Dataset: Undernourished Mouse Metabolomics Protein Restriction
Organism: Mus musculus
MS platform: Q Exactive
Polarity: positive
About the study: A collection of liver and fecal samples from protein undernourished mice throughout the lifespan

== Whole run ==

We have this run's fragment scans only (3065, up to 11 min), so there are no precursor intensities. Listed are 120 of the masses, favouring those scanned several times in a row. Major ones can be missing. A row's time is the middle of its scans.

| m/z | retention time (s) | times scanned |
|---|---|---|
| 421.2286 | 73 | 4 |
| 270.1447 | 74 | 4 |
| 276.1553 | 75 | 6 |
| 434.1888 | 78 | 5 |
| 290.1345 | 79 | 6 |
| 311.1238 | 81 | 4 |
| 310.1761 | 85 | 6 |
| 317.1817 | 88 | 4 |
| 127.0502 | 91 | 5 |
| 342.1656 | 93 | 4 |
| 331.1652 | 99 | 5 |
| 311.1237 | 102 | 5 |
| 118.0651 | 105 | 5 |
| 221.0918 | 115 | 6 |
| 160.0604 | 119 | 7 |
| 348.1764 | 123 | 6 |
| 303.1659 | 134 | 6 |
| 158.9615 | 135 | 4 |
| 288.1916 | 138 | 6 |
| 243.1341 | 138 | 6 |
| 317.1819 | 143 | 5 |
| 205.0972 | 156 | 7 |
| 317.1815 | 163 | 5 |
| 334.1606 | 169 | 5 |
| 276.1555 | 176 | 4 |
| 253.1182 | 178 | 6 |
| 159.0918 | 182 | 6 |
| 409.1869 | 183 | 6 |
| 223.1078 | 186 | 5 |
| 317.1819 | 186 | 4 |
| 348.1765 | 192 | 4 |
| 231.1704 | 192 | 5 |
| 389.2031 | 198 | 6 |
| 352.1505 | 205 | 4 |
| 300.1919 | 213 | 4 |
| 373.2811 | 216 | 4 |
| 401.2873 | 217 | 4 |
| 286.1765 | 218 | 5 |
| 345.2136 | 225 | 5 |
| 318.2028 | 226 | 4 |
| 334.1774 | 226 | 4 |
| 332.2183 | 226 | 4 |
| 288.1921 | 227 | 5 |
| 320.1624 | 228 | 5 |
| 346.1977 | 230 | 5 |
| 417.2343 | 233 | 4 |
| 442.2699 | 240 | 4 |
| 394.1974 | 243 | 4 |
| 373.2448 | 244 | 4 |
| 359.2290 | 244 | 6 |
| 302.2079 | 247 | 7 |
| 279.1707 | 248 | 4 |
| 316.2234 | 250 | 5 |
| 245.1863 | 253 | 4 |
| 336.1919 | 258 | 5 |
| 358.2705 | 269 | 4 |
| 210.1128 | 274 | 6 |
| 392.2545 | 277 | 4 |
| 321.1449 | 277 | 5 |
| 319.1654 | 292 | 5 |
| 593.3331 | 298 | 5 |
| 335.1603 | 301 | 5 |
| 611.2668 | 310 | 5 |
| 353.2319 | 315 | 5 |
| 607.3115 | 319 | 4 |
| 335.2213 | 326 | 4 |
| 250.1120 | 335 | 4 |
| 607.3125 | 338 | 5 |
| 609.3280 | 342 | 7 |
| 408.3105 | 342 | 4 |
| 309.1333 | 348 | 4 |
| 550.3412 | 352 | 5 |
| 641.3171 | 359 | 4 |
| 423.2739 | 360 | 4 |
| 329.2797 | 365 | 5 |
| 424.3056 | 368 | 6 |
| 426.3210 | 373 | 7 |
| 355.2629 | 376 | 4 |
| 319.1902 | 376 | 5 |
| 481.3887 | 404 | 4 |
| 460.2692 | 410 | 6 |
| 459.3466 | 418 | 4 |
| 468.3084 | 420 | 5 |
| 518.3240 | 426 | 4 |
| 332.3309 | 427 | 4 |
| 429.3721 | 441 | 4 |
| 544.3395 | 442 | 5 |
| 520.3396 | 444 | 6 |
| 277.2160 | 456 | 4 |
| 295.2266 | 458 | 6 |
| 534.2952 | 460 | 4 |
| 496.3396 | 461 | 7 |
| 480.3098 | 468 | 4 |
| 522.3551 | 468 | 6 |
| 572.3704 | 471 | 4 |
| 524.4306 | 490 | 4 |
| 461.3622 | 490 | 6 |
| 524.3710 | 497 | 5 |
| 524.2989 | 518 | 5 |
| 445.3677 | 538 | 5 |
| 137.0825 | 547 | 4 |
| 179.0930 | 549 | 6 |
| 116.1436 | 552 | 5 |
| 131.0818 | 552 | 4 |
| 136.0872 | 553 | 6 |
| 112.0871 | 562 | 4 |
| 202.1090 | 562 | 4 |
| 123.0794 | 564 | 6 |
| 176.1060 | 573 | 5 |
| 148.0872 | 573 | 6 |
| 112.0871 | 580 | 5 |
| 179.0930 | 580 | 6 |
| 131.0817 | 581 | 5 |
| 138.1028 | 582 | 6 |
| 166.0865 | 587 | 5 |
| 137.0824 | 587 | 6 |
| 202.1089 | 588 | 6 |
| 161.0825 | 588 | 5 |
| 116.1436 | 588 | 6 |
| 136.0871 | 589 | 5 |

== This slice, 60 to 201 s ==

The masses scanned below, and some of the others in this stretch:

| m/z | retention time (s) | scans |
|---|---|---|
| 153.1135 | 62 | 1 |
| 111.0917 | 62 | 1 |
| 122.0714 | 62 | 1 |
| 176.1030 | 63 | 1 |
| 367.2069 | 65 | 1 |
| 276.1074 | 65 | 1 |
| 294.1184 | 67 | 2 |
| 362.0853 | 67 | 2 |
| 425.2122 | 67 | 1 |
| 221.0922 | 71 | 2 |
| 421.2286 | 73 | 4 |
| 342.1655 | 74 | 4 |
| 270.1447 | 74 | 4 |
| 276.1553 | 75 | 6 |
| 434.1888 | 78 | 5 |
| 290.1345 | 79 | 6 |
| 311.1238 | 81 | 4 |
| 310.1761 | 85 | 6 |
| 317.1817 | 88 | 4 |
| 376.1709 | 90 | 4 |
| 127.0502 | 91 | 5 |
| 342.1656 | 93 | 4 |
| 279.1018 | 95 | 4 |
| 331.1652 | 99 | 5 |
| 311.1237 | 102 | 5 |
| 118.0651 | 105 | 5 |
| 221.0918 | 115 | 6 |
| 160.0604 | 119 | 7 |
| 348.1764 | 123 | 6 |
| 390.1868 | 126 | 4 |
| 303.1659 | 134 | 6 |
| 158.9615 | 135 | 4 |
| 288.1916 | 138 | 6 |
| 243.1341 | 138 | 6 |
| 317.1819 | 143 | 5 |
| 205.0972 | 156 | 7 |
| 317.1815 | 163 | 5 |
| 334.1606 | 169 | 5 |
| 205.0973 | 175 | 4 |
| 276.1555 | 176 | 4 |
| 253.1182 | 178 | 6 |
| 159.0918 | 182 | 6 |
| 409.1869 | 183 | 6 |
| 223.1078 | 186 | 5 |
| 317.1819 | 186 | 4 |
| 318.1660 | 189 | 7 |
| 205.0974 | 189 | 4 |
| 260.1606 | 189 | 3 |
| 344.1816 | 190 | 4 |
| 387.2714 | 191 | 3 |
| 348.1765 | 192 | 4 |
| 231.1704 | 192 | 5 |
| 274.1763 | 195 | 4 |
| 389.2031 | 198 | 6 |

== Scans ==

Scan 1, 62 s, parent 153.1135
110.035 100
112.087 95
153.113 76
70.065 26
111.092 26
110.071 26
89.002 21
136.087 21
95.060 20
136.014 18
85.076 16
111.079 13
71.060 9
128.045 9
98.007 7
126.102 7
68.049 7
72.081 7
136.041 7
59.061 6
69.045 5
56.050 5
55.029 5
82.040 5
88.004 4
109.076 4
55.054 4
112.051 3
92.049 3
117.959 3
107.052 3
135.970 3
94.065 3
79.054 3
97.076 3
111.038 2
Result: Ion formula probably C7H13N4+. (p = 0.65).
Peak assignments:
  55.029 C2H3N2+
  56.050 C3H6N+
  59.061 C2H7N2+
  68.049 C4H6N+
  69.045 C3H5N2+
  70.065 C4H8N+
  71.060 C3H7N2+
  72.081 C4H10N+
  82.040 C3H4N3+
  85.076 C4H9N2+
  95.060 C5H7N2+
  110.071 C5H8N3+
  111.092 C6H11N2+
  112.087 C5H10N3+
  126.102 C6H12N3+
  136.087 C7H10N3+
  153.113 precursor

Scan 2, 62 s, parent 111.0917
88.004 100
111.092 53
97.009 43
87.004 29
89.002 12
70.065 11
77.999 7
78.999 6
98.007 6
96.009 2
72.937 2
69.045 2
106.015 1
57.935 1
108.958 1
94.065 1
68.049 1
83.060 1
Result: Ion formula C6H11N2+; adduct and structure open. This scan alone may not settle the call. Some main peaks are unassigned, so the spectrum may be mixed.

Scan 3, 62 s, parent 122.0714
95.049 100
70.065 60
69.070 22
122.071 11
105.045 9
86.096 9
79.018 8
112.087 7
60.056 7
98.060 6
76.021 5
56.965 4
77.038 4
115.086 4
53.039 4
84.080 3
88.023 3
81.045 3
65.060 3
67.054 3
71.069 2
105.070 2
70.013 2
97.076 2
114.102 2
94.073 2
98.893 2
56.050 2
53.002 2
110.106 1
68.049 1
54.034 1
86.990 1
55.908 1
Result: Ion formula probably C6H8N3+.

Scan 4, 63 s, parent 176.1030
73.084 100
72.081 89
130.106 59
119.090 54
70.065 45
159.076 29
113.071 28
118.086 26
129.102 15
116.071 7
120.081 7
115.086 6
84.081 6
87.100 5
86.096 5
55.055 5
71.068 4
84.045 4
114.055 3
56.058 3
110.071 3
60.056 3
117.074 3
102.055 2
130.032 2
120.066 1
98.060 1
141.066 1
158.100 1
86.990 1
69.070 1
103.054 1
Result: Ion C6H14N3O3+, likely [M+H]+ of C6H13N3O3; structure open.

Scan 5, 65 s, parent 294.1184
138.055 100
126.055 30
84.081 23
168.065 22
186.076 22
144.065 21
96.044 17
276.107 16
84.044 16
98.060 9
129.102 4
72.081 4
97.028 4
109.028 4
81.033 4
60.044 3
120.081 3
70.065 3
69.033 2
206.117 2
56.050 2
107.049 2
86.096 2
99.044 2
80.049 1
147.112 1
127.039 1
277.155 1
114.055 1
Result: [M+H]+ of N-Acetylmuramic Acid (C11H19NO8); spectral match. CC(=O)NC1C(O)OC(CO)C(O)C1OC(C)C(=O)O.
Peak assignments:
  60.044 C2H6NO+
  80.049 C5H6N+
  81.033 C5H5O+
  84.044 C4H6NO+
  96.044 C5H6NO+
  97.028 C5H5O2+
  98.060 C5H8NO+
  99.044 C5H7O2+
  109.028 C6H5O2+
  126.055 C6H8NO2+
  127.039 C6H7O3+
  138.055 C7H8NO2+
  144.065 C6H10NO3+
  168.065 C8H10NO3+
  186.076 C8H12NO4+
  276.107 C11H18NO7+

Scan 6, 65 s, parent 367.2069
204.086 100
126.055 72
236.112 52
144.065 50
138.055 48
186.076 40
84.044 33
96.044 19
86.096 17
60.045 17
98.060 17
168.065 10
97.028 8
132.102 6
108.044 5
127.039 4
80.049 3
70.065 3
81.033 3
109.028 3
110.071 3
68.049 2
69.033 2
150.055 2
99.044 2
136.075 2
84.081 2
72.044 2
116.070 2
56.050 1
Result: Ion C14H28N6NaO4+, likely [M+Na]+ of C14H28N6O4; structure open. This ion alone may not settle the call. (p = 0.72).
Peak assignments:
  60.045 C2H6NO+
  84.044 C4H6NO+
  86.096 C5H12N+
  96.044 C5H6NO+
  97.028 C5H5O2+
  98.060 C5H8NO+
  108.044 C6H6NO+
  126.055 C6H8NO2+
  127.039 C6H7O3+
  132.102 C6H14NO2+
  138.055 C7H8NO2+
  144.065 C6H10NO3+
  168.065 C8H10NO3+
  204.086 C9H13N2NaO2+•
  236.112 C8H15N5NaO2+

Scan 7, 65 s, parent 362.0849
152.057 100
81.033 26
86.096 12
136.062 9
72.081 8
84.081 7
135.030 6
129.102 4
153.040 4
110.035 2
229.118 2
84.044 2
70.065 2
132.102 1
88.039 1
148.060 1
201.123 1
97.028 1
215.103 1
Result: Ion C11H17N5O7P+, likely [M+H]+ of C11H16N5O7P; structure open. (p = 0.99).
Peak assignments:
  72.081 C4H10N+
  81.033 C5H5O+
  84.081 C5H10N+
  86.096 C5H12N+
  129.102 C6H13N2O+
  135.030 C5H3N4O+
  136.062 C5H6N5+
  152.057 C5H6N5O+
Candidates for C11H16N5O7P [M+H]+, with the chance of each:
  COP(=O)(O)OCC1OC(n2cnc3c(=O)[nH]c(N)nc32)CC1O: 17%
  COC1CC(n2cnc3c(=O)[nH]c(N)nc32)OC1COP(=O)(O)O: 6%
  none of these: 77%

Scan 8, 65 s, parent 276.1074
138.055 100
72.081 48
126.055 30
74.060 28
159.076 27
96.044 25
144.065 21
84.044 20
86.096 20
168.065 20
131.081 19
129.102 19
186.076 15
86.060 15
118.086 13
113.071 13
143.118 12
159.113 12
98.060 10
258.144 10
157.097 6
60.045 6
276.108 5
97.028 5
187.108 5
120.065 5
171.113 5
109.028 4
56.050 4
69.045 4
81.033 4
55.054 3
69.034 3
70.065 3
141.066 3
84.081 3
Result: Elutes with scan 5, and together they fit one molecule, C11H19NO8, as [M+H]+ there and [M+H-H2O]+ here. [M+H-H2O]+ of C11H19NO8; best candidate, uncertain: N-Acetylmuramic Acid, CC(=O)NC1C(O)OC(CO)C(O)C1OC(C)C(=O)O. (p = 0.61). Class: Organooxygen compounds.
Peak assignments:
  56.050 C3H6N+
  60.045 C2H6NO+
  72.081 C4H10N+
  74.060 C3H8NO+
  84.044 C4H6NO+
  86.060 C4H8NO+
  86.096 C5H12N+
  96.044 C5H6NO+
  97.028 C5H5O2+
  98.060 C5H8NO+
  109.028 C6H5O2+
  118.086 C5H12NO2+
  120.065 C4H10NO3+
  126.055 C6H8NO2+
  138.055 C7H8NO2+
  144.065 C6H10NO3+
  168.065 C8H10NO3+
  186.076 C8H12NO4+
  276.108 precursor
Candidates, with the chance of each:
  N-Acetylmuramic Acid, CC(=O)NC1C(O)OC(CO)C(O)C1OC(C)C(=O)O as [M+H-H2O]+: 68%
  CC(O)=NC1C2OCC(O2)C(O)C1OC(C)C(=O)O as [M+H]+: 18%
  none of these: 14%

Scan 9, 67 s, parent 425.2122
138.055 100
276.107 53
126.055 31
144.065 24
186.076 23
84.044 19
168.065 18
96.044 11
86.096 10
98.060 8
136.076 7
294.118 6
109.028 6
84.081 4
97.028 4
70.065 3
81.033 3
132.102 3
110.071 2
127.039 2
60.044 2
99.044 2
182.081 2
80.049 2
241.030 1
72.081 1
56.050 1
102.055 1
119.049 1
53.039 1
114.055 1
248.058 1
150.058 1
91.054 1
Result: [M+Na]+ of C16H30N6O6; a weak lead is aspartylleucylarginine, CC(C)CC(NC(=O)C(N)CC(=O)O)C(=O)NC(CCCN=C(N)N)C(=O)O or something close to it. This ion alone may not settle the call. (p = 0.51).
Peak assignments:
  84.044 C4H6NO+
  84.081 C5H10N+
  86.096 C5H12N+
  96.044 C5H6NO+
  98.060 C5H8NO+
  109.028 C6H5O2+
  126.055 C6H8NO2+
  136.076 C8H10NO+
  138.055 C7H8NO2+
  144.065 C6H10NO3+
  168.065 C8H10NO3+
  186.076 C8H12NO4+
  276.107 C10H15N5NaO3+
  294.118 C10H17N5NaO4+

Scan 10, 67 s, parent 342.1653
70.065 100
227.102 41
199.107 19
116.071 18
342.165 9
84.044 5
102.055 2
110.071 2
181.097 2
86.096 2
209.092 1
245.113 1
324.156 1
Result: [M+H]+ of C15H23N3O6; probably Pro-Glu-Pro, O=C(O)CCC(NC(=O)C1CCCN1)C(=O)N1CCCC1C(=O)O or a near isomer. (p = 0.73).
Peak assignments:
  70.065 C4H8N+
  84.044 C4H6NO+
  116.071 C5H10NO2+
  199.107 C9H15N2O3+
  227.102 C10H15N2O4+
  342.165 precursor

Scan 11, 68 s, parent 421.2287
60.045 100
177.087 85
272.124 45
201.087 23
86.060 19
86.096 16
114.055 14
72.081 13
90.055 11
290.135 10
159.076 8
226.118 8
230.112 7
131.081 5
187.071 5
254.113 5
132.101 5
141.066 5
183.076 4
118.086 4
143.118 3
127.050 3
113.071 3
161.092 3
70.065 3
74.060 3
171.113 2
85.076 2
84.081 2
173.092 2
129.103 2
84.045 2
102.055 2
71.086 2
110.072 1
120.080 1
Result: Tentative formulas, best first: C17H33N4O8+, score 0.27. Small ions: 159.076 C6H11N2O3+, 131.081 C5H11N2O2+, 114.055 C5H8NO2+, 90.055 C3H8NO2+, 86.096 C5H12N+, 86.060 C4H8NO+, 72.081 C4H10N+, 60.045 C2H6NO+.

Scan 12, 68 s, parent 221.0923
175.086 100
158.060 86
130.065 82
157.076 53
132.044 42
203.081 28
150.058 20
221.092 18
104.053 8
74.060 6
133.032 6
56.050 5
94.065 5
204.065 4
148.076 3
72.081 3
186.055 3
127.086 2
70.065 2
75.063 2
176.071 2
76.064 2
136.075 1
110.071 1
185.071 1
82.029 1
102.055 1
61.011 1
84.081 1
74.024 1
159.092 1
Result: [M+H]+ of C11H12N2O3; best candidate, uncertain: Oxindolylalanine, NC(CC1C(=O)Nc2ccccc21)C(=O)O. (p = 0.62).
Peak assignments:
  56.050 C3H6N+
  74.060 C3H8NO+
  94.065 C6H8N+
  130.065 C9H8N+
  132.044 C8H6NO+
  157.076 C10H9N2+
  158.060 C10H8NO+
  175.086 C10H11N2O+
  203.081 C11H11N2O2+
  204.065 C11H10NO3+
  221.092 precursor
Candidates for C11H12N2O3 [M+H]+, with the chance of each:
  Oxindolylalanine, NC(CC1C(=O)Nc2ccccc21)C(=O)O: 62%
  O=C(O)C1CC2c3ccccc3NOC2N1: 4%
  2-(3-amino-2-oxo-3,4-dihydro-1H-quinolin-4-yl)acetic acid, NC1C(=O)Nc2ccccc2C1CC(=O)O: 4%
  O=C(O)C1CC2(O)c3ccccc3NC2N1: 3%
  none of these: 27%

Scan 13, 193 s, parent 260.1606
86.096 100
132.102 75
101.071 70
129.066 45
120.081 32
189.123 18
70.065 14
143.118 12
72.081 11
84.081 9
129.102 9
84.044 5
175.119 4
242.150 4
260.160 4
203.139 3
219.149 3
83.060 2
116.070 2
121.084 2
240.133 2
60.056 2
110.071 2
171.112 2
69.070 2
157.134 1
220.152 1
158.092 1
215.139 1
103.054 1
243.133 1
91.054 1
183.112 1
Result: Ion C11H22N3O4+, likely [M+H]+ of C11H21N3O4; structure open. (p = 0.97).
Peak assignments:
  70.065 C4H8N+
  72.081 C4H10N+
  84.044 C4H6NO+
  84.081 C5H10N+
  86.096 C5H12N+
  101.071 C4H9N2O+
  120.081 C8H10N+
  129.066 C5H9N2O2+
  129.102 C6H13N2O+
  132.102 C6H14NO2+
  143.118 C7H15N2O+
  189.123 C8H17N2O3+
  242.150 C11H20N3O3+
  260.160 precursor

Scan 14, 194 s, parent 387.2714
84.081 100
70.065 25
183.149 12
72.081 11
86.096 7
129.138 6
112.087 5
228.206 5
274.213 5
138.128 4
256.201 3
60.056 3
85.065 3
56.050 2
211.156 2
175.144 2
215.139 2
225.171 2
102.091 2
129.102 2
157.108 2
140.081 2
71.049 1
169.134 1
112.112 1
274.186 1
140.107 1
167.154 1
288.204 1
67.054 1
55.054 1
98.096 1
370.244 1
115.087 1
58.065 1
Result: Ion formula probably C17H35N6O4+. (p = 0.59).
Peak assignments:
  70.065 C4H8N+
  72.081 C4H10N+
  84.081 C5H10N+
  86.096 C5H12N+
  112.087 C5H10N3+
  129.138 C7H17N2+
  138.128 C9H16N+
  183.149 C10H19N2O+
  228.206 C12H26N3O+
  274.213 C13H28N3O3+

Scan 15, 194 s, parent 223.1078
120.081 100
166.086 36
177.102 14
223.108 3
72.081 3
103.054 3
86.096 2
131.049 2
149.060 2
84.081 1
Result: Putatively Glycyl-L-phenylalanine (C11H14N2O3, [M+H]+): NCC(=O)NC(Cc1ccccc1)C(=O)O.
Peak assignments:
  103.054 C8H7+
  120.081 C8H10N+ phenylalanine immonium
  131.049 C9H7O+
  149.060 C9H9O2+
  166.086 C9H12NO2+
  177.102 C10H13N2O+
  223.108 precursor

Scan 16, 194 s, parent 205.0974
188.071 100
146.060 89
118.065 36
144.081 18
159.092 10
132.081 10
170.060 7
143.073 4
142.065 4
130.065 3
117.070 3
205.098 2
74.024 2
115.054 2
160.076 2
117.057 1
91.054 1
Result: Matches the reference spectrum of Tryptophan. Formula C11H12N2O2, ion [M+H]+, structure NC(Cc1c[nH]c2ccccc12)C(=O)O. A positional isomer or stereoisomer could give the same spectrum.
Peak assignments:
  74.024 C2H4NO2+
  91.054 C7H7+
  115.054 C9H7+
  117.070 C9H9+
  118.065 C8H8N+
  130.065 C9H8N+ indolylmethyl (quinolinium)
  132.081 C9H10N+
  142.065 C10H8N+
  144.081 C10H10N+
  146.060 C9H8NO+
  159.092 C10H11N2+ tryptophan immonium
  160.076 C10H10NO+
  170.060 C11H8NO+
  188.071 C11H10NO2+
  205.098 precursor

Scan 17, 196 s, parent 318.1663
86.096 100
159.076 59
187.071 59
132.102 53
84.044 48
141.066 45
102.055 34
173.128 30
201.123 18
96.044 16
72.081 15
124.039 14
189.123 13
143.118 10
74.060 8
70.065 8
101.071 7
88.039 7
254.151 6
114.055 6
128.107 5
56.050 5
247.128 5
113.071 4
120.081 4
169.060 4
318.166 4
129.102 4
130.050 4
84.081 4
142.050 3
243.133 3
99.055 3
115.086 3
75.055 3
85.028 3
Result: Ion C13H24N3O6+, likely [M+H]+ of C13H23N3O6; structure open. (p = 0.96).
Peak assignments:
  56.050 C3H6N+
  70.065 C4H8N+
  72.081 C4H10N+
  74.060 C3H8NO+
  84.044 C4H6NO+
  86.096 C5H12N+
  88.039 C3H6NO2+
  96.044 C5H6NO+
  101.071 C4H9N2O+
  102.055 C4H8NO2+
  113.071 C5H9N2O+
  114.055 C5H8NO2+
  120.081 C8H10N+
  124.039 C6H6NO2+
  128.107 C7H14NO+
  132.102 C6H14NO2+
  141.066 C6H9N2O2+
  143.118 C7H15N2O+
  159.076 C6H11N2O3+
  169.060 C7H9N2O3+
  173.128 C8H17N2O2+
  187.071 C7H11N2O4+
  189.123 C8H17N2O3+
  201.123 C9H17N2O3+
  247.128 C10H19N2O5+
  254.151 C12H20N3O3+
  318.166 precursor
Candidates for C13H23N3O6 [M+H]+, with the chance of each:
  Glu-Gly-Leu, CC(C)CC(NC(=O)CNC(=O)C(N)CCC(=O)O)C(=O)O: 16%
  Glu-Gly-Ile, CCC(C)C(NC(=O)CNC(=O)C(N)CCC(=O)O)C(=O)O: 8%
  none of these: 76%

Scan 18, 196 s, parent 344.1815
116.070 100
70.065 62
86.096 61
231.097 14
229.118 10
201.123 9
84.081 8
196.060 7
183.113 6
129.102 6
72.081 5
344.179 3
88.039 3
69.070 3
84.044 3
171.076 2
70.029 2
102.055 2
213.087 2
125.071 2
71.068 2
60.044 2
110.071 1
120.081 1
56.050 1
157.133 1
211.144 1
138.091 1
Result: Ion C15H26N3O6+, likely [M+H]+ of C15H25N3O6; structure open. (p = 0.99). Class: Polypeptides.
Peak assignments:
  70.065 C4H8N+
  72.081 C4H10N+
  84.081 C5H10N+
  86.096 C5H12N+
  116.070 C5H10NO2+
  129.102 C6H13N2O+
  183.113 C9H15N2O2+
  196.060 C9H10NO4+
  201.123 C9H17N2O3+
  229.118 C10H17N2O4+
  231.097 C9H15N2O5+
  344.179 precursor
Candidates for C15H25N3O6 [M+H]+, with the chance of each:
  Ile-Asp-Pro, CCC(C)C(N)C(=O)NC(CC(=O)O)C(=O)N1CCCC1C(=O)O: 49%
  Leu-Asp-Pro, CC(C)CC(N)C(=O)NC(CC(=O)O)C(=O)N1CCCC1C(=O)O: 11%
  none of these: 40%

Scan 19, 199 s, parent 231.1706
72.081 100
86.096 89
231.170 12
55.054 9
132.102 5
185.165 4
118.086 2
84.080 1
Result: ValylIsoleucine, C11H22N2O3, [M+H]+, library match (level 2). SMILES CCC(C)C(NC(=O)C(N)C(C)C)C(=O)O Regioisomers cannot be ruled out by MS2.
Peak assignments:
  55.054 C4H7+
  72.081 C4H10N+
  84.080 C5H10N+
  86.096 C5H12N+
  132.102 C6H14NO2+
  185.165 C10H21N2O+
  231.170 precursor

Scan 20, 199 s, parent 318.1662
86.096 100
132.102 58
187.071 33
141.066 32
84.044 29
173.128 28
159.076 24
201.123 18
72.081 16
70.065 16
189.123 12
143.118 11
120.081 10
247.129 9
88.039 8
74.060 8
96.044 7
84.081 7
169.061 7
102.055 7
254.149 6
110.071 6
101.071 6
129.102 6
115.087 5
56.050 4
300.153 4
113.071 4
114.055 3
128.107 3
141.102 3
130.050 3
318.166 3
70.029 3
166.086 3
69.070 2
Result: Ion C13H24N3O6+, likely [M+H]+ of C13H23N3O6; structure open. (p = 0.99).
Peak assignments:
  70.065 C4H8N+
  72.081 C4H10N+
  74.060 C3H8NO+
  84.044 C4H6NO+
  84.081 C5H10N+
  86.096 C5H12N+
  88.039 C3H6NO2+
  96.044 C5H6NO+
  101.071 C4H9N2O+
  102.055 C4H8NO2+
  110.071 C5H8N3+
  115.087 C5H11N2O+
  120.081 C8H10N+
  129.102 C6H13N2O+
  132.102 C6H14NO2+
  141.066 C6H9N2O2+
  143.118 C7H15N2O+
  159.076 C6H11N2O3+
  169.061 C7H9N2O3+
  173.128 C8H17N2O2+
  187.071 C7H11N2O4+
  189.123 C8H17N2O3+
  201.123 C9H17N2O3+
  247.129 C10H19N2O5+
  254.149 C12H20N3O3+
  318.166 precursor
Candidates for C13H23N3O6 [M+H]+, with the chance of each:
  Glu-Gly-Ile, CCC(C)C(NC(=O)CNC(=O)C(N)CCC(=O)O)C(=O)O: 9%
  Glu-Gly-Leu, CC(C)CC(NC(=O)CNC(=O)C(N)CCC(=O)O)C(=O)O: 4%
  Gly-Glu-Ile, CCC(C)C(NC(=O)C(CCC(=O)O)NC(=O)CN)C(=O)O: 4%
  Gly-Glu-Leu, CC(C)CC(NC(=O)C(CCC(=O)O)NC(=O)CN)C(=O)O: 3%
  none of these: 80%

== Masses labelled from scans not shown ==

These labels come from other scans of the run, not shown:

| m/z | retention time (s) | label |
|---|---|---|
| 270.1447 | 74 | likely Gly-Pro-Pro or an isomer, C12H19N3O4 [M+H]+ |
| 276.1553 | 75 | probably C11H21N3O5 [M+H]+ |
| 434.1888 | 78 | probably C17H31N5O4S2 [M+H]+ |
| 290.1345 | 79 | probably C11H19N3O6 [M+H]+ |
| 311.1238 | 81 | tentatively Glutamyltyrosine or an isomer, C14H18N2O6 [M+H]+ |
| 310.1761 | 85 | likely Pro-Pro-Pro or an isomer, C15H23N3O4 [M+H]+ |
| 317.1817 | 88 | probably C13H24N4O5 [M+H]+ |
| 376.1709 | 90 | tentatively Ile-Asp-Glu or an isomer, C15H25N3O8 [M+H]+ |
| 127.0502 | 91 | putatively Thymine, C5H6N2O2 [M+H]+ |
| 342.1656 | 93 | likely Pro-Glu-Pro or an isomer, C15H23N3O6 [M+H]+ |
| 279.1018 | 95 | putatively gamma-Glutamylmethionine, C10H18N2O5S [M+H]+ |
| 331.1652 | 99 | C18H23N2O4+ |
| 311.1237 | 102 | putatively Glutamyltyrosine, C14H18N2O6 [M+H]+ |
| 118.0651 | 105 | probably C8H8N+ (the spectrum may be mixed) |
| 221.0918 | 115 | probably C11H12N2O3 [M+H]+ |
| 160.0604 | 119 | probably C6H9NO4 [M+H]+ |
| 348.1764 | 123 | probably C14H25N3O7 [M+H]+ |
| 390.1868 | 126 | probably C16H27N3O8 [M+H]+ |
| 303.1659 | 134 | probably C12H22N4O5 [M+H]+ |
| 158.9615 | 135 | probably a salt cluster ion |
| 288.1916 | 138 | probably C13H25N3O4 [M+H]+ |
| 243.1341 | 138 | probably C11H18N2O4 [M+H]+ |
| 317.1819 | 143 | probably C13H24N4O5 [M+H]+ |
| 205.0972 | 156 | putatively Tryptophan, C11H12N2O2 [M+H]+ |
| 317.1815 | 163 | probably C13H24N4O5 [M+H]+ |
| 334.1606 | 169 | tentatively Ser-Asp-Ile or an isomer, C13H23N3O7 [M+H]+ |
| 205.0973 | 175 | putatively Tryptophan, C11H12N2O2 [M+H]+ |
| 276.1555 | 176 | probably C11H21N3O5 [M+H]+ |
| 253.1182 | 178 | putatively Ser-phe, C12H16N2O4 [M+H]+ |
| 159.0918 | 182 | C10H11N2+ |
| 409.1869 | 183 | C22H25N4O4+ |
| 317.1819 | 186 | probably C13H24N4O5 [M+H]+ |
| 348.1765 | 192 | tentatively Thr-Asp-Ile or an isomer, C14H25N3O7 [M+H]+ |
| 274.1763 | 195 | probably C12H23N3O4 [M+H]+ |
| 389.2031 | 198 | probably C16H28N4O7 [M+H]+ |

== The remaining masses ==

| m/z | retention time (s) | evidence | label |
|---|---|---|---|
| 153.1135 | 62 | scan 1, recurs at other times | tentatively C7H13N4+ (perhaps background, or a peak's tail) |
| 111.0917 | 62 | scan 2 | probably C6H11N2+ (the spectrum may be mixed) |
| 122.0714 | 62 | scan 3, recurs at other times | tentatively C6H8N3+ (perhaps background, or a peak's tail) |
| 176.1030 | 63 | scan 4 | probably C6H13N3O3 [M+H]+ |
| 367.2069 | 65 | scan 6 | probably C14H28N6O4 [M+Na]+ |
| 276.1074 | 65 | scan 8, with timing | probably [M+H-H2O]+ of the molecule that gives 294.1184 (putatively N-Acetylmuramic Acid) |
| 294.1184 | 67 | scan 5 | putatively N-Acetylmuramic Acid, C11H19NO8 [M+H]+ |
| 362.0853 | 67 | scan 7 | probably C11H16N5O7P [M+H]+ |
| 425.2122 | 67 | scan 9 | tentatively aspartylleucylarginine or an isomer, C16H30N6O6 [M+Na]+ |
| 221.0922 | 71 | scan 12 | tentatively Oxindolylalanine, C11H12N2O3 [M+H]+ |
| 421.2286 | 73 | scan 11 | unassigned |
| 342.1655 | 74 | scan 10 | likely Pro-Glu-Pro or an isomer, C15H23N3O6 [M+H]+ |
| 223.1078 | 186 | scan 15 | putatively Glycyl-L-phenylalanine, C11H14N2O3 [M+H]+ |
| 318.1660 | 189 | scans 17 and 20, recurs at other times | probably C13H23N3O6 [M+H]+ (perhaps background, or a peak's tail) |
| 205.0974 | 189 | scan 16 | putatively Tryptophan, C11H12N2O2 [M+H]+ |
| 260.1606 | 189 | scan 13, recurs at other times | probably C11H21N3O4 [M+H]+ (perhaps background, or a peak's tail) |
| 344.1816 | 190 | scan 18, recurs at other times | probably C15H25N3O6 [M+H]+ (perhaps background, or a peak's tail) |
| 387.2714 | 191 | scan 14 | tentatively C17H35N6O4+ |
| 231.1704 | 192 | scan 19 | putatively ValylIsoleucine or an isomer, C11H22N2O3 [M+H]+ |

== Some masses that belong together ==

- At 67 s, 2 masses probably come from one molecule, putatively N-Acetylmuramic Acid (C11H19NO8): 294.1184 [M+H]+ and 276.1074 [M+H-H2O]+.